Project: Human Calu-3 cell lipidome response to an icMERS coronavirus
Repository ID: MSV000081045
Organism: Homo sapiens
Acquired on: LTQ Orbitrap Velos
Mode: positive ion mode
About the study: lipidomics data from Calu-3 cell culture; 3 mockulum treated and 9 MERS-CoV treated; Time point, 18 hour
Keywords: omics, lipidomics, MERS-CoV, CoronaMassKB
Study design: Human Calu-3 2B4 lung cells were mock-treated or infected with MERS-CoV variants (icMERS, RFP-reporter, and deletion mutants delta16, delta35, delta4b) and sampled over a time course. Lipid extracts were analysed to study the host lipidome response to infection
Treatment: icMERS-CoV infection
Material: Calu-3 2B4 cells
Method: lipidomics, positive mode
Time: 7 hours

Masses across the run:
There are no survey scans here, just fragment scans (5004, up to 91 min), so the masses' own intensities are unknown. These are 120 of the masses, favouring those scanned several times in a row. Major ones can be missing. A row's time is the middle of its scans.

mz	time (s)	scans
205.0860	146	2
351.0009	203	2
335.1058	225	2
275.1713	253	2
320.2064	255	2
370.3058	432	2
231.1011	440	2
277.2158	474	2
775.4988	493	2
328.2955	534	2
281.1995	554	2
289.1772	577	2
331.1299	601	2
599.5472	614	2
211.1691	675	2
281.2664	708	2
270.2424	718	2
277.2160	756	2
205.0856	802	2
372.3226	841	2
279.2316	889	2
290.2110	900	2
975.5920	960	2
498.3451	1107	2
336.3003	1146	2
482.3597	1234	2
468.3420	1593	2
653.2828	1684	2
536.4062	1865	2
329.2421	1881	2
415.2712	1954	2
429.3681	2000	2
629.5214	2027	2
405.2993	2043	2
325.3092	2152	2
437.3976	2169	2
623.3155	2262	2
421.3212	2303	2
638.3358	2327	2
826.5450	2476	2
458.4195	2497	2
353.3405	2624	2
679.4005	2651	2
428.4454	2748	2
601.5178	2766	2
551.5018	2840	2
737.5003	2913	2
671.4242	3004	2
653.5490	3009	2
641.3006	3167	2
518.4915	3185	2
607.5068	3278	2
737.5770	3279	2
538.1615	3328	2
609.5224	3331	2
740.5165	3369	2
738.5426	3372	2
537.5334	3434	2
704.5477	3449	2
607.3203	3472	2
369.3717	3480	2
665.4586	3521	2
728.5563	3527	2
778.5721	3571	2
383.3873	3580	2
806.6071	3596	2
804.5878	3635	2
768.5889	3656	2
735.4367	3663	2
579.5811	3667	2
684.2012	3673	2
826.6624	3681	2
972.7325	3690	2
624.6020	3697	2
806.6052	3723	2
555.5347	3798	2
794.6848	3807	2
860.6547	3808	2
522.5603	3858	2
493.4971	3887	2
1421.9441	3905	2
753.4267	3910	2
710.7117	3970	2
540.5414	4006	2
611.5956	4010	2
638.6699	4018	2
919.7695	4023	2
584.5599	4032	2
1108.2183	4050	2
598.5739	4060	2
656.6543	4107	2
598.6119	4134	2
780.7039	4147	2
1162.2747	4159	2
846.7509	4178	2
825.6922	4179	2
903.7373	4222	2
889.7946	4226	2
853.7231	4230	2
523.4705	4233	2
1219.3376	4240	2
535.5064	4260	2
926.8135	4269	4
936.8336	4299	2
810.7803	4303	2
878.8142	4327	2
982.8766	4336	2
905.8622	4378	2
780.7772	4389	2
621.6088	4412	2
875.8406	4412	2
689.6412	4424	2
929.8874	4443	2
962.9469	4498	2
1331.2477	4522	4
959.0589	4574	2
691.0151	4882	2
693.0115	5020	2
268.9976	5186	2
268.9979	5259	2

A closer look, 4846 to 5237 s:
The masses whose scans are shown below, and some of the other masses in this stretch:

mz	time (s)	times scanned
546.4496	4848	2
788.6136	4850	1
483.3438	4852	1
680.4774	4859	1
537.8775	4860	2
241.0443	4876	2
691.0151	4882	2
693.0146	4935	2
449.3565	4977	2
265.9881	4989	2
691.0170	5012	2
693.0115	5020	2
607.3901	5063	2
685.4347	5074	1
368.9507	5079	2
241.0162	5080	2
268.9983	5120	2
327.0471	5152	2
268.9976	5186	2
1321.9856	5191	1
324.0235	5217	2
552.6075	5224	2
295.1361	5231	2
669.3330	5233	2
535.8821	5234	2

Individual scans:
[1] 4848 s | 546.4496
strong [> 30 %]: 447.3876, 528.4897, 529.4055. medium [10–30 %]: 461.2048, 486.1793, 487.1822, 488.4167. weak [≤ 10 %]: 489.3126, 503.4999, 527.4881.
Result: Ion formula C34H60NO4+; adduct and structure open. This scan alone may not settle the call. Some main peaks are unassigned, so the spectrum may be mixed.

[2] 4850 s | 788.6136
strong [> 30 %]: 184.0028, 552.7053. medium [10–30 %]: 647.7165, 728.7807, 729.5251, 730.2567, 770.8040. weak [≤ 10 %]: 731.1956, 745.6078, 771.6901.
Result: Tentative composition C44H87NO8P+.

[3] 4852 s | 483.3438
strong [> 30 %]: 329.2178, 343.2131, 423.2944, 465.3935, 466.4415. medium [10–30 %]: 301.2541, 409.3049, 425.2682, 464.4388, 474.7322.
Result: Tentative composition C29H48NaO4+. Another ion of the same compound would help confirm this.

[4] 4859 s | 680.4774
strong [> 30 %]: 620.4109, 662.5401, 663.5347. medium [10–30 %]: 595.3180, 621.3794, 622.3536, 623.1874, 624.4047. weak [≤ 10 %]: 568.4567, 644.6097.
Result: Tentative composition C42H67NO4P+. Another ion of the same compound would help confirm this. Some main peaks are unassigned, so the spectrum may be mixed.

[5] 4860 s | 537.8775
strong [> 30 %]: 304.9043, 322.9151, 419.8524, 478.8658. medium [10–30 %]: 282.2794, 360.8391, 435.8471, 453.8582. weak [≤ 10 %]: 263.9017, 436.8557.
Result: Reads as inorganic or metal-containing ion. Estimated probability 0.80.

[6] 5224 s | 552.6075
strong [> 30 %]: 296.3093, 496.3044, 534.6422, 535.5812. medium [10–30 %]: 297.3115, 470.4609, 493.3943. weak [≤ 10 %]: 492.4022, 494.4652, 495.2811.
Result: Tentative composition C37H78NO+.

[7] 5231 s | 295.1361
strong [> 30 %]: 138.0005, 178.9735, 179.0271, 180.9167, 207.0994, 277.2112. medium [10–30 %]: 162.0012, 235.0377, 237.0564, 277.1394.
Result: No formula scored well. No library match.

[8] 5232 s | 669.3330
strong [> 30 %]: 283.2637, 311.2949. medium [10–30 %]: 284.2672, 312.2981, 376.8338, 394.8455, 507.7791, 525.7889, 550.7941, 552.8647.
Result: Ranked ion formulas (unconfirmed): C30H53O16+, score 0.09. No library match.

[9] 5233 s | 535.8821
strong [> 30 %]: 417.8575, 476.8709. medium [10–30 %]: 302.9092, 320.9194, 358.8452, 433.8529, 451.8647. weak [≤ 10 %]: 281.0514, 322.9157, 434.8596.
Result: Reads as inorganic or metal-containing ion. Estimated probability 0.80.

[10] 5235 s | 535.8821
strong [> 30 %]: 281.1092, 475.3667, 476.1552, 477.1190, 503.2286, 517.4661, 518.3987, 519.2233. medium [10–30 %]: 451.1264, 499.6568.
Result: Reads as inorganic or metal-containing ion. This scan alone may not settle the call. Estimated probability 0.76.

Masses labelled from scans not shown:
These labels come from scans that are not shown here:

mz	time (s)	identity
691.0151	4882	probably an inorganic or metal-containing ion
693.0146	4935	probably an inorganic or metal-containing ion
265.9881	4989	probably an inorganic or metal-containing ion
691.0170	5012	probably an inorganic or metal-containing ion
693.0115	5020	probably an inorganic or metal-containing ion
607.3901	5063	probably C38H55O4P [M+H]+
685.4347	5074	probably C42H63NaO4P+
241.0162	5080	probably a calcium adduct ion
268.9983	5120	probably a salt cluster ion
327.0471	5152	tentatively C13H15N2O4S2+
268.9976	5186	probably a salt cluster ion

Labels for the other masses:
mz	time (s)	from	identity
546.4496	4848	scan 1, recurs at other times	probably C34H60NO4+ (the spectrum may be mixed) (perhaps background, or a peak's tail)
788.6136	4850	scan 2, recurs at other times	tentatively C44H87NO8P+ (perhaps background, or a peak's tail)
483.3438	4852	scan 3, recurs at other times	tentatively C29H48NaO4+ (perhaps background, or a peak's tail)
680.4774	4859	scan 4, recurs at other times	tentatively C42H67NO4P+ (the spectrum may be mixed) (perhaps background, or a peak's tail)
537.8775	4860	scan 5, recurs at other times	probably an inorganic or metal-containing ion (perhaps background, or a peak's tail)
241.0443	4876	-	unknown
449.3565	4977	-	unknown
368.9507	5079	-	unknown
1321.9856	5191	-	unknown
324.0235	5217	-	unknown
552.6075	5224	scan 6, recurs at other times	tentatively C37H78NO+ (perhaps background, or a peak's tail)
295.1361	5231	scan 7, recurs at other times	unknown (perhaps background, or a peak's tail)
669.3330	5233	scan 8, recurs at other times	unknown (perhaps background, or a peak's tail)
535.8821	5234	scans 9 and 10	probably an inorganic or metal-containing ion